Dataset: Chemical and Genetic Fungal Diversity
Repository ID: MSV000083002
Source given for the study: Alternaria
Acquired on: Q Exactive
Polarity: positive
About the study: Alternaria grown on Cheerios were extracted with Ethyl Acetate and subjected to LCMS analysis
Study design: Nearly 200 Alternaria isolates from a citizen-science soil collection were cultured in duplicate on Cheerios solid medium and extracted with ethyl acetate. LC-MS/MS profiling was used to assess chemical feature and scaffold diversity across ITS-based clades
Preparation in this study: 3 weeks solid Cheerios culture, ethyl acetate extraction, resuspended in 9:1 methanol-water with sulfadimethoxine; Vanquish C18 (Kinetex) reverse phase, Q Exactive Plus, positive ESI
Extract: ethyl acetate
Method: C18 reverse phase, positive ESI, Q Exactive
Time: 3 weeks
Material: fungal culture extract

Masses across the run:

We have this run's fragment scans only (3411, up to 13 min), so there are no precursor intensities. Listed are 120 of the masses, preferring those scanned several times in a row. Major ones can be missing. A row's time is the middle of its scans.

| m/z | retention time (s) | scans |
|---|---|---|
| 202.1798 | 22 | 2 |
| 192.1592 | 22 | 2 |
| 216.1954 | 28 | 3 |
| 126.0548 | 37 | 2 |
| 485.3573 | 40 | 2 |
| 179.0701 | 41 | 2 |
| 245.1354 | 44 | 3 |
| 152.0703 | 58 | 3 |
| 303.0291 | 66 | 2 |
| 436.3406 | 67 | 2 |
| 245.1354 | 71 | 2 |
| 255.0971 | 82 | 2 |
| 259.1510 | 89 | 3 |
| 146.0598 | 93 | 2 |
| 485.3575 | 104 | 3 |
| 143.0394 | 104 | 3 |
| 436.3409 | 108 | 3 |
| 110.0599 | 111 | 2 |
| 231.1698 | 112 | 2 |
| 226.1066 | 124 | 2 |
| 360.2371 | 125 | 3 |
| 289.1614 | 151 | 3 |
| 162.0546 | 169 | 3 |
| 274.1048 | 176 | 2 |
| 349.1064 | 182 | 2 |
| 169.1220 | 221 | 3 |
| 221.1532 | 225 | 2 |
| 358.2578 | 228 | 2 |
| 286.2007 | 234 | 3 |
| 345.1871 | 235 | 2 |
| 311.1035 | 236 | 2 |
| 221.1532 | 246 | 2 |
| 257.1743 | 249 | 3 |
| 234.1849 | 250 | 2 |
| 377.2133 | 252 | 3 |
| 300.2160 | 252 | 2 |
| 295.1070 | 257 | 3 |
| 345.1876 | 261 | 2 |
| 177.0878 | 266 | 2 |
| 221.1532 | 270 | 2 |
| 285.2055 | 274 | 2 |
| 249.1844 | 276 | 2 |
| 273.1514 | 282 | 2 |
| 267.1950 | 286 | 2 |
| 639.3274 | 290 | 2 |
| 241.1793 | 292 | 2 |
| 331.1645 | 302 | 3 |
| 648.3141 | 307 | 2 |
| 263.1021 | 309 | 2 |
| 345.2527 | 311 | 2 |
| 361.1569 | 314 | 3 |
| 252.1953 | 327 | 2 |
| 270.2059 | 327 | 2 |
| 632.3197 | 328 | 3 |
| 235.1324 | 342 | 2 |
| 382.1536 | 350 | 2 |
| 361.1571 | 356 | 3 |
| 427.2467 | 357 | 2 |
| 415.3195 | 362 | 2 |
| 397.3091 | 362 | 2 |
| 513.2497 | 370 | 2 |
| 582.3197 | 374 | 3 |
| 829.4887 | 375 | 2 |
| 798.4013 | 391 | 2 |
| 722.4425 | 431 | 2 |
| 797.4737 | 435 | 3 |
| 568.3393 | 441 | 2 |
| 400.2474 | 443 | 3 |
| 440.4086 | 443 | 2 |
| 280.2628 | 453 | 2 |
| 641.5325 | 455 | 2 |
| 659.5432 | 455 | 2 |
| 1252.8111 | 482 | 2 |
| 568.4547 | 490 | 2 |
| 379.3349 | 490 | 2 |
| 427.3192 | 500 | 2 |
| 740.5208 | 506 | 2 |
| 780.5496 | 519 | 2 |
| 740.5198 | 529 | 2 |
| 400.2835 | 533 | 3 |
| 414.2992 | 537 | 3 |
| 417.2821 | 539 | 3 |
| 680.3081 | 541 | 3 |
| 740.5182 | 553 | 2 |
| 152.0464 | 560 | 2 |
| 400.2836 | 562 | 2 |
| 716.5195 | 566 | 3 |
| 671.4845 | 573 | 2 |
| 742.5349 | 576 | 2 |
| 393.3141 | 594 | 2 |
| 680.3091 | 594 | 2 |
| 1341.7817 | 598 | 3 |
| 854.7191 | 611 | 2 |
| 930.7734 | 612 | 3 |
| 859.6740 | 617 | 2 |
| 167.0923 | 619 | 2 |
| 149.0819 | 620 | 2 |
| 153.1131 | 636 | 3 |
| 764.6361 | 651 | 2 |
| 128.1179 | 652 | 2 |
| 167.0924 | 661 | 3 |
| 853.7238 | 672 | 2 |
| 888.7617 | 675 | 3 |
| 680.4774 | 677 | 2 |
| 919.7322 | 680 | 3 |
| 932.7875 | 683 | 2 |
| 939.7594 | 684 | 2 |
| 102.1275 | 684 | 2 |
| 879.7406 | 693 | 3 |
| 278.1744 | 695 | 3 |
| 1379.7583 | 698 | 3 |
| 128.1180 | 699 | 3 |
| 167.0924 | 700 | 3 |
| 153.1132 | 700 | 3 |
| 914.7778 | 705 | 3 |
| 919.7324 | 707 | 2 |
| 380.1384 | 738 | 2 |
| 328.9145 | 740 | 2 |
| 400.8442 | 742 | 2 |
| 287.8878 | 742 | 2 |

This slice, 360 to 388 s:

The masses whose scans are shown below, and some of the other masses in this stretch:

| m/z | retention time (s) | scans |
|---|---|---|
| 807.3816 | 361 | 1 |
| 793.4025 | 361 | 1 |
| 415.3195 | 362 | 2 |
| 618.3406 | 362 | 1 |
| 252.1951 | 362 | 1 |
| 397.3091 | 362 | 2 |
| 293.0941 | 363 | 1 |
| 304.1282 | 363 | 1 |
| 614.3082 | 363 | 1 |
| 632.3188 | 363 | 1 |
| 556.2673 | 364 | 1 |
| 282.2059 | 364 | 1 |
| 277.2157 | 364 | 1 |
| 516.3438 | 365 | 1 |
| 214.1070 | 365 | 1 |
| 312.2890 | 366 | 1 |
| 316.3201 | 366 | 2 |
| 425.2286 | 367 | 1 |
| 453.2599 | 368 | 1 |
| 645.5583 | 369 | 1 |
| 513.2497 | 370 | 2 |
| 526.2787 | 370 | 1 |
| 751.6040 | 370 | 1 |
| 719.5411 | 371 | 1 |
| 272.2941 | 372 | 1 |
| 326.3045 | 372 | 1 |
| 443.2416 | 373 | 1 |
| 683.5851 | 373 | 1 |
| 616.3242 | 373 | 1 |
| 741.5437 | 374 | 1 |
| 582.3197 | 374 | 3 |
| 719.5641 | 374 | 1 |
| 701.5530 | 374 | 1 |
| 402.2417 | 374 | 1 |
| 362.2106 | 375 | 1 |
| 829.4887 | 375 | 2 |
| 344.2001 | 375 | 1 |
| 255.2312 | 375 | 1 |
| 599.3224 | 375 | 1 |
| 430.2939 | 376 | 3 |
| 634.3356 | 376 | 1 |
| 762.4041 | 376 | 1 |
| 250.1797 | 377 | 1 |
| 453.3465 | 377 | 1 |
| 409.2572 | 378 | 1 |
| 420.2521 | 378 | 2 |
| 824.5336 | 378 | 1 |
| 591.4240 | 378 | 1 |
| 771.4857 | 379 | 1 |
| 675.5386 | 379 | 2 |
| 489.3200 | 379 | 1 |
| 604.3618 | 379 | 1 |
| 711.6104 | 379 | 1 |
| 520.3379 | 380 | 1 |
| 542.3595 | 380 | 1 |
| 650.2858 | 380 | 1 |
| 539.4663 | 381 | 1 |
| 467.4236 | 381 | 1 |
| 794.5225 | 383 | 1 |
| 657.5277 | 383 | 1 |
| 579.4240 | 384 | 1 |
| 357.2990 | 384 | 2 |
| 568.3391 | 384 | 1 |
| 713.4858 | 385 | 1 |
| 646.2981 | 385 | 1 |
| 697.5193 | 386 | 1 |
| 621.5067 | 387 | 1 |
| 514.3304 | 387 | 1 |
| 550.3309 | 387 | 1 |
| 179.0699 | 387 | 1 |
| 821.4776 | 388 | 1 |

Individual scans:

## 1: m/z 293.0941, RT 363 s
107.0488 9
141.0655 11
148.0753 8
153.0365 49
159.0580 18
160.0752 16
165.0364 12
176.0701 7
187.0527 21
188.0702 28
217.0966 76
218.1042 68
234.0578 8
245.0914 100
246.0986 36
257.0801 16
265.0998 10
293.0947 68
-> C14H17N2O3S+; most likely C14H16N2O3S as [M+H]+. No structure assigned. Confidence 1.00.
Fragment ions:
  293.0947: precursor
  265.0998: C13H17N2O2S+ (CO lost)
  246.0986: C13H14N2O3+•
  245.0914: C13H13N2O3+ (CH4S lost)
  234.0578: C12H12NO2S+ (C2H5NO lost)
  218.1042: C12H14N2O2+•
  217.0966: C12H13N2O2+ (C2H4OS lost)
  188.0702: C11H10NO2+
  187.0527: C7H11N2O2S+
  176.0701: C10H10NO2+
  165.0364: C9H9OS+
  160.0752: C10H10NO+
  159.0580: C6H11N2OS+
  153.0365: C8H9OS+
  148.0753: C9H10NO+
  141.0655: C6H9N2O2+
  107.0488: C7H7O+
Possible structures for C14H16N2O3S [M+H]+ (probability):
  0.15 CSC1C(=O)N(C)C(=Cc2ccc(O)cc2)C(=O)N1C (in silico)
  0.85 not listed

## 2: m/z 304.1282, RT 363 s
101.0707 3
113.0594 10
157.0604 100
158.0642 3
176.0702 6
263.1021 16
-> Tentative composition C15H18N3O4+. Confidence 0.55.
Fragment ions:
  263.1021: C13H15N2O4+ (C2H3N lost)
  176.0702: C10H10NO2+
  157.0604: C6H9N2O3+
  113.0594: C6H9O2+

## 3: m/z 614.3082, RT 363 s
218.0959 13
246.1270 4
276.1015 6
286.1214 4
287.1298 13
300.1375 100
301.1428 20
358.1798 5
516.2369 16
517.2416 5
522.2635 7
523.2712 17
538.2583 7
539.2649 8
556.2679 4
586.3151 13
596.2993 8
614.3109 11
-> Candidate ion formulas, none certain: C37H44NO7+, score 0.16. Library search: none.

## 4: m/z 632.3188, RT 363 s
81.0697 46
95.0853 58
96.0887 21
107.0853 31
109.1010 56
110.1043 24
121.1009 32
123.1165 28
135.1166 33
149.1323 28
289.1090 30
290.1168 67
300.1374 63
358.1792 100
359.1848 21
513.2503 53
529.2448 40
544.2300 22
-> By mass alone: 149.1323 C11H17+, 135.1166 C10H15+, 123.1165 C9H15+, 121.1009 C9H13+, 109.1010 C8H13+, 107.0853 C8H11+, 95.0853 C7H11+, 81.0697 C6H9+. No confident formula. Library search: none.

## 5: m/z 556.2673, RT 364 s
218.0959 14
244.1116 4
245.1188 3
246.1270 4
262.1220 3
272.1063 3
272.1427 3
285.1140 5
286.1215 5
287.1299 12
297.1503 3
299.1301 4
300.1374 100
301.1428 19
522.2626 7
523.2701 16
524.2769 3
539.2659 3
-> Candidate ion formulas, none certain: C34H38NO6+, score 0.50. Under C34H38NO6+: assigned product ions: 300.1374 C21H18NO+, 286.1215 C20H16NO+, 218.0959 C16H12N+. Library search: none.

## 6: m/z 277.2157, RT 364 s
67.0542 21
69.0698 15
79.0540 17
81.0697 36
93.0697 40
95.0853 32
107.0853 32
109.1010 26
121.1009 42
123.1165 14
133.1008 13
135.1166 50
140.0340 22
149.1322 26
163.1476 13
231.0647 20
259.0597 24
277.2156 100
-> Ion formula C18H29O2+; adduct and structure open. May be an in-source fragment. Confidence 1.00.
Fragment ions:
  277.2156: precursor
  163.1476: C12H19+
  149.1322: C11H17+
  135.1166: C10H15+
  133.1008: C10H13+
  123.1165: C9H15+
  121.1009: C9H13+
  109.1010: C8H13+
  107.0853: C8H11+
  95.0853: C7H11+
  93.0697: C7H9+
  81.0697: C6H9+
  79.0540: C6H7+
  69.0698: C5H9+
  67.0542: C5H7+

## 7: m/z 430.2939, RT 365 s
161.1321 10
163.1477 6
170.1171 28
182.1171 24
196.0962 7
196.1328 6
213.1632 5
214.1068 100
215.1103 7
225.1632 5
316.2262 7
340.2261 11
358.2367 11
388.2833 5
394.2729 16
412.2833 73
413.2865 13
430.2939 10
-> C26H39NO4, [M+H]+, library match (level 2). SMILES CCC(C)c1c(O)c(C(=O)C2C3C(C)CC(C)CC3C=CC2C2(C)OC2C)c(O)n1C.
Fragment ions:
  430.2939: precursor
  412.2833: C26H38NO3+ (H2O lost)
  394.2729: C26H36NO2+ (2 H2O lost)
  388.2833: C24H38NO3+ (C2H2O lost)
  358.2367: C22H32NO3+ (C4H8O lost)
  340.2261: C22H30NO2+ (C4H10O2 lost)
  316.2262: C20H30NO2+
  225.1632: C17H21+
  214.1068: C10H16NO4+
  213.1632: C16H21+
  196.1328: C11H18NO2+
  196.0962: C10H14NO3+
  182.1171: C10H16NO2+
  170.1171: C9H16NO2+
  163.1477: C12H19+
  161.1321: C12H17+

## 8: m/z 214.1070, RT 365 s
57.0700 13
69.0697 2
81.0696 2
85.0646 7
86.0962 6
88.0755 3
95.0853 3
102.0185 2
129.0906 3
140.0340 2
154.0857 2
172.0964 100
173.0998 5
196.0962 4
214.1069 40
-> Ion formula C10H16NO4+; adduct and structure open. Confidence 1.00.
Fragment ions:
  214.1069: precursor
  196.0962: C10H14NO3+ (H2O lost)
  172.0964: C8H14NO3+ (C2H2O lost)
  86.0962: C5H12N+
  85.0646: C5H9O+
  57.0700: C4H9+

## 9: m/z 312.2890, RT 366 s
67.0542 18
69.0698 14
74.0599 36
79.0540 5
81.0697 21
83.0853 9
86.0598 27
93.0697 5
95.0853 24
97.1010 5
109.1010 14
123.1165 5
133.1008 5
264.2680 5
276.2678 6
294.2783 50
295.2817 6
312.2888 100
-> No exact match. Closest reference: SPB 17:1;O2 ([M+H]+ 286.2741), shifted by +26.0157 (+C2H2). (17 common, 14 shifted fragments) So [M+H]+ of C19H37NO2. Treat the relationship as a lead only.
Fragment ions:
  312.2888: precursor
  294.2783: C19H36NO+ (H2O lost)
  276.2678: C19H34N+ (2 H2O lost)
  264.2680: C18H34N+ (CH4O2 lost)
  133.1008: C10H13+
  123.1165: C9H15+
  109.1010: C8H13+
  97.1010: C7H13+
  95.0853: C7H11+
  93.0697: C7H9+
  86.0598: C4H8NO+
  83.0853: C6H11+
  81.0697: C6H9+
  79.0540: C6H7+
  74.0599: C3H8NO+
  69.0698: C5H9+
  67.0542: C5H7+

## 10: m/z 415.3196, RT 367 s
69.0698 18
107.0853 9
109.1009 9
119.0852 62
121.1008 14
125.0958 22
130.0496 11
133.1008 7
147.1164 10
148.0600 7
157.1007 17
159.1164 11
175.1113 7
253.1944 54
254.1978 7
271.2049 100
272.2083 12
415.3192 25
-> Formula C27H42O3, ion [M+H]+. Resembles diosgenin (CC1CCC2(OC1)OC1CC3C4CC=C5CC(O)CCC5(C)C4CCC3(C)C1C2C) but not peak for peak; possibly an isomer.
Fragment ions:
  415.3192: precursor
  271.2049: C19H27O+
  253.1944: C19H25+
  175.1113: C12H15O+
  159.1164: C12H15+
  157.1007: C12H13+
  147.1164: C11H15+
  133.1008: C10H13+
  125.0958: C8H13O+
  121.1008: C9H13+
  119.0852: C9H11+
  109.1009: C8H13+
  107.0853: C8H11+

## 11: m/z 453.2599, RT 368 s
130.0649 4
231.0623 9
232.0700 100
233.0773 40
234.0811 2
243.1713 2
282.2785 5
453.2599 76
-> C26H38NaO5+; most likely C26H38O5 as [M+Na]+. No structure assigned. Confidence 0.96. Likely class: Prenol lipids.
Fragment ions:
  453.2599: precursor
  233.0773: C11H14NaO4+
  232.0700: C11H13NaO4+•
  231.0623: C11H12NaO4+
Possible structures for C26H38O5 [M+Na]+ (probability):
  0.21 COC(=O)C1=C(C)C(C)(CC=C(C)CCC=C(C)CCC2OC2(C)C)C(=O)C(C)=C1O
  0.05 C=C1CCC(O)C(C)(C)C1CCC(C)=CCC1(C)C(=O)C(C)=C(O)C(C(=O)OC)=C1C
  0.03 COc1cc(C=CCO)cc(OC)c1OCC=C(C)CCC=C(C)CCC1OC1(C)C (in silico)
  0.71 not listed

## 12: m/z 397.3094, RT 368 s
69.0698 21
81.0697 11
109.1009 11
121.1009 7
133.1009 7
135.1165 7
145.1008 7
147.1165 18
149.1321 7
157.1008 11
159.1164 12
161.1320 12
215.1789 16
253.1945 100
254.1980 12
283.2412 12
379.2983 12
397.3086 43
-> Elutes with scan 10, and together they fit one molecule, C27H42O3, as [M+H]+ there and [M+H-H2O]+ here. That would make the ion C27H41O2+.
Fragment ions:
  397.3086: precursor
  379.2983: C27H39O+ (H2O lost)
  283.2412: C21H31+
  253.1945: C19H25+
  215.1789: C16H23+
  161.1320: C12H17+
  159.1164: C12H15+
  157.1008: C12H13+
  149.1321: C11H17+
  147.1165: C11H15+
  145.1008: C11H13+
  135.1165: C10H15+
  133.1009: C10H13+
  121.1009: C9H13+
  109.1009: C8H13+
  81.0697: C6H9+
  69.0698: C5H9+

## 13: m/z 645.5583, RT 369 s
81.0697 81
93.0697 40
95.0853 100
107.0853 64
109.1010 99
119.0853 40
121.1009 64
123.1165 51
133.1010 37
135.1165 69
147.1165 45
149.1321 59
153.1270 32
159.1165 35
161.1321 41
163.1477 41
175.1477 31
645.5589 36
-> The ion is best explained as C45H73O2+.
Fragment ions:
  645.5589: precursor
  175.1477: C13H19+
  163.1477: C12H19+
  161.1321: C12H17+
  159.1165: C12H15+
  153.1270: C10H17O+
  149.1321: C11H17+
  147.1165: C11H15+
  135.1165: C10H15+
  133.1010: C10H13+
  123.1165: C9H15+
  121.1009: C9H13+
  119.0853: C9H11+
  109.1010: C8H13+
  107.0853: C8H11+
  95.0853: C7H11+
  93.0697: C7H9+
  81.0697: C6H9+

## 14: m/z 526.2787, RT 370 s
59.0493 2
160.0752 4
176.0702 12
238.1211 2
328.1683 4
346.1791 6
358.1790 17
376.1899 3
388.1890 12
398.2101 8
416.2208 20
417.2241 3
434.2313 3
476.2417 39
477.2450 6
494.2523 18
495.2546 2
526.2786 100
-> Precursor loses CH4O to 494.2523. By mass alone: 59.0493 C3H7O+. No confident formula. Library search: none.

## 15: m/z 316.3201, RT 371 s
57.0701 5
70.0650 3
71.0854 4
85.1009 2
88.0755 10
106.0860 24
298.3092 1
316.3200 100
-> Ion formula C19H42NO2+; adduct and structure open. Confidence 1.00.
Fragment ions:
  316.3200: precursor
  298.3092: C19H40NO+ (H2O lost)
  85.1009: C6H13+
  71.0854: C5H11+
  57.0701: C4H9+

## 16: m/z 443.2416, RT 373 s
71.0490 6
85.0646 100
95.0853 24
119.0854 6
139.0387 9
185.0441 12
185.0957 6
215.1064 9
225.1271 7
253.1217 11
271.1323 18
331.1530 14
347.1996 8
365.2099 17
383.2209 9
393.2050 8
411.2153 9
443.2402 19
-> Tentative composition C26H35O6+. This ion alone may not settle the call. Confidence 0.63.
Fragment ions:
  443.2402: precursor
  411.2153: C25H31O5+ (CH4O lost)
  393.2050: C25H29O4+
  383.2209: C24H31O4+ (C2H4O2 lost)
  365.2099: C24H29O3+ (C2H6O3 lost)
  347.1996: C24H27O2+
  331.1530: C19H23O5+
  271.1323: C17H19O3+
  253.1217: C17H17O2+
  225.1271: C16H17O+
  215.1064: C14H15O2+
  185.0957: C13H13O+
  185.0441: C8H9O5+
  139.0387: C7H7O3+
  119.0854: C9H11+
  95.0853: C7H11+
  85.0646: C5H9O+
  71.0490: C4H7O+

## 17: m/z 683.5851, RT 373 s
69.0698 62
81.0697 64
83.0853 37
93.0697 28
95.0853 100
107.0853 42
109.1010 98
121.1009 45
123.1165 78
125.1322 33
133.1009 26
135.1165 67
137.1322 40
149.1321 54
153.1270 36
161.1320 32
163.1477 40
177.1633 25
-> By mass alone: 163.1477 C12H19+, 161.1320 C12H17+, 153.1270 C10H17O+, 149.1321 C11H17+, 137.1322 C10H17+, 135.1165 C10H15+, 133.1009 C10H13+, 125.1322 C9H17+, 123.1165 C9H15+, 121.1009 C9H13+, 109.1010 C8H13+, 107.0853 C8H11+, 95.0853 C7H11+, 93.0697 C7H9+, 83.0853 C6H11+, 81.0697 C6H9+, 69.0698 C5H9+. Candidate ion formulas, none certain: C47H75N2O+, score 0.20. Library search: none.

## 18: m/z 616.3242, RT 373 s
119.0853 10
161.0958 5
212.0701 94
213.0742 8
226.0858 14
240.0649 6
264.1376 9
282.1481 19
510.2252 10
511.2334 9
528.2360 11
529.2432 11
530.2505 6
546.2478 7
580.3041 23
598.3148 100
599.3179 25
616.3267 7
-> Formula only (level 4): ion C38H47FNO3S+; adduct uncertain.
Fragment ions:
  616.3267: precursor
  598.3148: C38H45FNO2S+ (H2O lost)
  580.3041: C38H43FNOS+ (2 H2O lost)
  546.2478: C33H37FNO3S+ (C5H10 lost)
  530.2505: C33H37FNO2S+ (C5H10O lost)
  529.2432: C33H36FNO2S+•
  528.2360: C33H35FNO2S+ (C5H12O lost)
  282.1481: C18H20NO2+
  264.1376: C18H18NO+
  240.0649: C14H10NO3+
  226.0858: C14H12NO2+
  212.0701: C13H10NO2+
  161.0958: C11H13O+
  119.0853: C9H11+

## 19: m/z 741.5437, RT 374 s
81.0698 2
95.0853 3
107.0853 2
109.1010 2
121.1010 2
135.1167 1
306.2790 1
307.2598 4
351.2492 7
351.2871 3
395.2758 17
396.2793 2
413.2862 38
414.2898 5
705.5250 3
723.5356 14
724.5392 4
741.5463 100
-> By mass alone: 109.1010 C8H13+, 95.0853 C7H11+, 81.0698 C6H9+. No confident formula. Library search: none.

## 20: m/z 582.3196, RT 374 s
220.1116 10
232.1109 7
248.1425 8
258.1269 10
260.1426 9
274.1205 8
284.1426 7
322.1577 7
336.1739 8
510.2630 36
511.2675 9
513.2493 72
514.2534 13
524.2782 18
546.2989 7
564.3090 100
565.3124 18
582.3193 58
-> Tentative composition C37H44NO5+. Confidence 0.88.
Fragment ions:
  582.3193: precursor
  564.3090: C37H42NO4+ (H2O lost)
  546.2989: C37H40NO3+ (2 H2O lost)
  524.2782: C34H38NO4+ (C3H6O lost)
  513.2493: C32H35NO5+•
  510.2630: C33H36NO4+ (C4H8O lost)
  336.1739: C25H22N+
  322.1577: C24H20N+
  284.1426: C21H18N+
  260.1426: C19H18N+
  258.1269: C19H16N+
  248.1425: C18H18N+
  232.1109: C17H14N+
  220.1116: C16H14N+

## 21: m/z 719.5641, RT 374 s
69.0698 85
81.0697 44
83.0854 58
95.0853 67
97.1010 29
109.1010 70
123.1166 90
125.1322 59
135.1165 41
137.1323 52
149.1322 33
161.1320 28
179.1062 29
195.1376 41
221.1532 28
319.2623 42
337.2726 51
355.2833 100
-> Candidate ion formulas, none certain: C40H79O10+, score 0.80. The first would be C40H78O10 as [M+H]+. Under C40H79O10+: assigned product ions: 355.2833 C21H39O4+, 337.2726 C21H37O3+, 319.2623 C21H35O2+, 221.1532 C14H21O2+, 195.1376 C12H19O2+, 179.1062 C11H15O2+, 161.1320 C12H17+, 149.1322 C11H17+, 137.1323 C10H17+, 135.1165 C10H15+, 125.1322 C9H17+, 123.1166 C9H15+, 109.1010 C8H13+, 97.1010 C7H13+, 95.0853 C7H11+, 83.0854 C6H11+, 81.0697 C6H9+, 69.0698 C5H9+. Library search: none.

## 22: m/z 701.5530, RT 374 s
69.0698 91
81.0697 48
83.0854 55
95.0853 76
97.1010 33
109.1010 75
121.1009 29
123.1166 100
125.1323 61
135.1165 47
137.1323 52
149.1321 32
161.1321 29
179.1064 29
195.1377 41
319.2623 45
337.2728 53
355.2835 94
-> By mass alone: 161.1321 C12H17+, 149.1321 C11H17+, 137.1323 C10H17+, 135.1165 C10H15+, 125.1323 C9H17+, 123.1166 C9H15+, 121.1009 C9H13+, 109.1010 C8H13+, 97.1010 C7H13+, 95.0853 C7H11+, 83.0854 C6H11+, 81.0697 C6H9+, 69.0698 C5H9+. Candidate ion formulas, none certain: C40H77O9+, score 0.38. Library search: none.

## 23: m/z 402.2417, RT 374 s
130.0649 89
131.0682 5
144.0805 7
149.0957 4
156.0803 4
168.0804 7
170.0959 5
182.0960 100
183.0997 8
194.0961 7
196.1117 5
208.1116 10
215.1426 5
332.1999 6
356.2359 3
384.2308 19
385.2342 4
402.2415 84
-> Tentative composition C27H32NO2+. Confidence 0.86.
Fragment ions:
  402.2415: precursor
  384.2308: C27H30NO+ (H2O lost)
  332.1999: C23H26NO+ (C4H6O lost)
  215.1426: C15H19O+
  208.1116: C15H14N+
  196.1117: C14H14N+
  194.0961: C14H12N+
  182.0960: C13H12N+
  170.0959: C12H12N+
  168.0804: C12H10N+
  144.0805: C10H10N+
  130.0649: C9H8N+

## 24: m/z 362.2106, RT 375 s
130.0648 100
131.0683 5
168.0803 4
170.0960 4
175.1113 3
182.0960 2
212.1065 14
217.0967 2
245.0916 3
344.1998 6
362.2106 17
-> C24H28NO2+; most likely C24H27NO2 as [M+H]+. No structure assigned. Confidence 0.87.
Fragment ions:
  362.2106: precursor
  344.1998: C24H26NO+ (H2O lost)
  212.1065: C14H14NO+
  170.0960: C12H12N+
  130.0648: C9H8N+
Possible structures for C24H27NO2 [M+H]+ (probability):
  0.09 CC12c3[nH]c4ccccc4c3CC1CCC1(O)C3=CC(=O)CC3CCC12C (in silico)
  0.03 CC12c3[nH]c4ccccc4c3CC1C=CC1(O)C3=CCCOC3CCC12C (in silico)
  0.88 not listed

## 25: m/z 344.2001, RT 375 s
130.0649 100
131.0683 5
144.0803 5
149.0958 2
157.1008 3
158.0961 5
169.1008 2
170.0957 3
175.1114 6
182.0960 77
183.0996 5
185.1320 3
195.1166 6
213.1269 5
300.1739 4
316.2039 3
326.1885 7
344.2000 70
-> Comes out with scan 24, and the two masses fit one molecule, C24H27NO2, as [M+H]+ there and [M+H-H2O]+ here. The ion is then C24H26NO+.
Fragment ions:
  344.2000: precursor
  213.1269: C15H17O+
  195.1166: C15H15+
  182.0960: C13H12N+
  175.1114: C12H15O+
  158.0961: C11H12N+
  144.0803: C10H10N+
  130.0649: C9H8N+

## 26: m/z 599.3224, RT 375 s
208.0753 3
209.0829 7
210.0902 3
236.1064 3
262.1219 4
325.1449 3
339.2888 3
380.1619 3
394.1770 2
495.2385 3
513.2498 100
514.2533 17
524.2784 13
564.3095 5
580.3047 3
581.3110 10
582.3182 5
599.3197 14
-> Precursor loses H2O to 581.3110. Candidate ion formulas, none certain: C30H48N4NaO5S+, score 0.12. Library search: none.

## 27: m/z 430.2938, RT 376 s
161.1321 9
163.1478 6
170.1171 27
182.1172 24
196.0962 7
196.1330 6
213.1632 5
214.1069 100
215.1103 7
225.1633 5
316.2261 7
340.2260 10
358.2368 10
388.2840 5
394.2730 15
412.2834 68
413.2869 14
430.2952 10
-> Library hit: CCC(C)c1c(O)c(C(=O)C2C3C(C)CC(C)CC3C=CC2C2(C)OC2C)c(O)n1C; C26H39NO4; [M+H]+.
Fragment ions:
  430.2952: precursor
  412.2834: C26H38NO3+ (H2O lost)
  394.2730: C26H36NO2+ (2 H2O lost)
  388.2840: C24H38NO3+ (C2H2O lost)
  358.2368: C22H32NO3+ (C4H8O lost)
  340.2260: C22H30NO2+ (C4H10O2 lost)
  316.2261: C20H30NO2+
  225.1633: C17H21+
  214.1069: C10H16NO4+
  213.1632: C16H21+
  196.1330: C11H18NO2+
  196.0962: C10H14NO3+
  182.1172: C10H16NO2+
  170.1171: C9H16NO2+
  163.1478: C12H19+
  161.1321: C12H17+

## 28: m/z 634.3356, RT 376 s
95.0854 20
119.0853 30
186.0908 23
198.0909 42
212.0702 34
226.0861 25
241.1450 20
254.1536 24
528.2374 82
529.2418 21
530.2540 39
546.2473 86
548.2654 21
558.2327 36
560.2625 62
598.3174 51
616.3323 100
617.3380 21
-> By mass alone: 119.0853 C9H11+, 95.0854 C7H11+. No confident formula. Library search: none.

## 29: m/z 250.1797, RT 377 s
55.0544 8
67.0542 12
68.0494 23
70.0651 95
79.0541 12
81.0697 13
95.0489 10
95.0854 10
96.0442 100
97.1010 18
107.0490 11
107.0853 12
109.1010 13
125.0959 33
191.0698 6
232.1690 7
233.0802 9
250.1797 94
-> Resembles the [M+H-H2O]+ spectrum of *N1C=CCC1 with * = one 11:1;O3 acyl chain (m/z 266.1751); the precursor differs by -O. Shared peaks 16, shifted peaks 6. Ion formula C15H24NO2+. The formula is firmer than the structure.
Fragment ions:
  250.1797: precursor
  232.1690: C15H22NO+ (H2O lost)
  125.0959: C8H13O+
  107.0853: C8H11+
  97.1010: C7H13+
  96.0442: C5H6NO+
  95.0854: C7H11+
  95.0489: C6H7O+
  81.0697: C6H9+
  79.0541: C6H7+
  70.0651: C4H8N+
  68.0494: C4H6N+
  67.0542: C5H7+
  55.0544: C4H7+

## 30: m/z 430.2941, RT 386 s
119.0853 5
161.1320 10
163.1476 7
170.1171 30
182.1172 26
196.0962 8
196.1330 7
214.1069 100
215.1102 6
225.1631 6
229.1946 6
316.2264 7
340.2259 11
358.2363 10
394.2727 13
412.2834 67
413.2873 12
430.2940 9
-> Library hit: CCC(C)c1c(O)c(C(=O)C2C3C(C)CC(C)CC3C=CC2C2(C)OC2C)c(O)n1C; C26H39NO4; [M+H]+.
Fragment ions:
  430.2940: precursor
  412.2834: C26H38NO3+ (H2O lost)
  394.2727: C26H36NO2+ (2 H2O lost)
  358.2363: C22H32NO3+ (C4H8O lost)
  340.2259: C22H30NO2+ (C4H10O2 lost)
  316.2264: C20H30NO2+
  225.1631: C17H21+
  214.1069: C10H16NO4+
  196.1330: C11H18NO2+
  196.0962: C10H14NO3+
  182.1172: C10H16NO2+
  170.1171: C9H16NO2+
  163.1476: C12H19+
  161.1320: C12H17+
  119.0853: C9H11+

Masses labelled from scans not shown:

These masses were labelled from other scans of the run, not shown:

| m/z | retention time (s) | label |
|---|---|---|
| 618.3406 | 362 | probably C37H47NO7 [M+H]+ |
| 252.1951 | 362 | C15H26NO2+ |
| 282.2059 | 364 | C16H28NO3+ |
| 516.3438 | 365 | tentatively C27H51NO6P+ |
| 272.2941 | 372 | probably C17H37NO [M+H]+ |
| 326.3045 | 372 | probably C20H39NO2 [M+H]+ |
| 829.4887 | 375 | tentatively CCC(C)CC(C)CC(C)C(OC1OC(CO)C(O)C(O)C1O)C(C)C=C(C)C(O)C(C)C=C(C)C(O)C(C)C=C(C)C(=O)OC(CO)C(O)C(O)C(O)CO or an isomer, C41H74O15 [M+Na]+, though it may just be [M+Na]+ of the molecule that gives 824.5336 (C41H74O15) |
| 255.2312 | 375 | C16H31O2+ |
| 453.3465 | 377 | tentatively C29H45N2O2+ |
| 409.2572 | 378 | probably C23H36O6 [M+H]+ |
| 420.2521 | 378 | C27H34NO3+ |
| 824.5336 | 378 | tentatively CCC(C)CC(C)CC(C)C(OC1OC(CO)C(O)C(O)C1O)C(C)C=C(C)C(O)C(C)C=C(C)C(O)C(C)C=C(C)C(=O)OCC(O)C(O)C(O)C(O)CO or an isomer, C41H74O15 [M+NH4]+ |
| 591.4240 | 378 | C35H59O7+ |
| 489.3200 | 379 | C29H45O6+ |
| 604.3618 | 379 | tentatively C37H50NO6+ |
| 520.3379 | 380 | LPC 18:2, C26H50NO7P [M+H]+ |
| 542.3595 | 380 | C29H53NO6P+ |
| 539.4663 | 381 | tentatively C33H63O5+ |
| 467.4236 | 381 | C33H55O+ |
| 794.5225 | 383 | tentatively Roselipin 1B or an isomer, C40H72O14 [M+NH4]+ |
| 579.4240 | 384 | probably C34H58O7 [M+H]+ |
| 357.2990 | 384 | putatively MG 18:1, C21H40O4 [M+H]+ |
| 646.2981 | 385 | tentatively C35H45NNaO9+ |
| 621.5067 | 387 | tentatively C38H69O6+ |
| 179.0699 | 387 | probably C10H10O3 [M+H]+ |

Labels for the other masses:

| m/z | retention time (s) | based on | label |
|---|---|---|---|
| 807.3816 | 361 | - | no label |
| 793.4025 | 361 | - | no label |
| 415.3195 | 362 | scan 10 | tentatively diosgenin or an isomer, C27H42O3 [M+H]+ |
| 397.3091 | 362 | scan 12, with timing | probably [M+H-H2O]+ of the molecule that gives 415.3195 (tentatively diosgenin or an isomer) |
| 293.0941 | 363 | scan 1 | probably C14H16N2O3S [M+H]+ |
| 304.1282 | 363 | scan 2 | tentatively C15H18N3O4+ |
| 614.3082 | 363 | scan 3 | no label |
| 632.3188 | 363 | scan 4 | no label |
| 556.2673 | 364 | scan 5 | no label |
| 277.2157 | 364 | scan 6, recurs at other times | C18H29O2+ (perhaps background, or a peak's tail) |
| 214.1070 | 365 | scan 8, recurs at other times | C10H16NO4+ (perhaps background, or a peak's tail) |
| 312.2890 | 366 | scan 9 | probably C19H37NO2 [M+H]+ |
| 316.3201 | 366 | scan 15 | C19H42NO2+ |
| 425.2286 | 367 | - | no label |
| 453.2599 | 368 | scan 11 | probably C26H38O5 [M+Na]+ |
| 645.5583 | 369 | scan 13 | C45H73O2+ |
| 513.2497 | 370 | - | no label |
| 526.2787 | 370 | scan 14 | no label |
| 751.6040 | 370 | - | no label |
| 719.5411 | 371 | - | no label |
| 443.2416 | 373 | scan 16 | tentatively C26H35O6+ |
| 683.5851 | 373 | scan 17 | no label |
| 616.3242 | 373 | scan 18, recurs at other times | C38H47FNO3S+ (perhaps background, or a peak's tail) |
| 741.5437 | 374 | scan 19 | no label |
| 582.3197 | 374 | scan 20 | tentatively C37H44NO5+ |
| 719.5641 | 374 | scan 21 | no label |
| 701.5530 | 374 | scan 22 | no label |
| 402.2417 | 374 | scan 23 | tentatively C27H32NO2+ |
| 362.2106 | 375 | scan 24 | probably C24H27NO2 [M+H]+ |
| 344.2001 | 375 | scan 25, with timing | probably [M+H-H2O]+ of the molecule that gives 362.2106 (C24H27NO2) |
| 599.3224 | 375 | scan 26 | no label |
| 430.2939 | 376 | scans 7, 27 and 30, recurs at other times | putatively CCC(C)c1c(O)c(C(=O)C2C3C(C)CC(C)CC3C=CC2C2(C)OC2C)c(O)n1C, C26H39NO4 [M+H]+ (perhaps background, or a peak's tail) |
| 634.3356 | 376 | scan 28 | no label |
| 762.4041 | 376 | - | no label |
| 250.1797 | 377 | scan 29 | C15H24NO2+ |
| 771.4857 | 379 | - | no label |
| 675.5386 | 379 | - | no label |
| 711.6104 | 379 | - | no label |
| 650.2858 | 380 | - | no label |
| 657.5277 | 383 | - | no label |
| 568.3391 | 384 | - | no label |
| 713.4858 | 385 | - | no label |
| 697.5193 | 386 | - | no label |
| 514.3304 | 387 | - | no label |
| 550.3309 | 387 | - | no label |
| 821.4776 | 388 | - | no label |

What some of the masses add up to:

- At 362 s, 2 masses probably come from one molecule, tentatively diosgenin or an isomer (C27H42O3): 415.3195 [M+H]+ and 397.3091 [M+H-H2O]+.
- At 375 s, 2 masses probably come from one molecule, C24H27NO2: 362.2106 [M+H]+ and 344.2001 [M+H-H2O]+.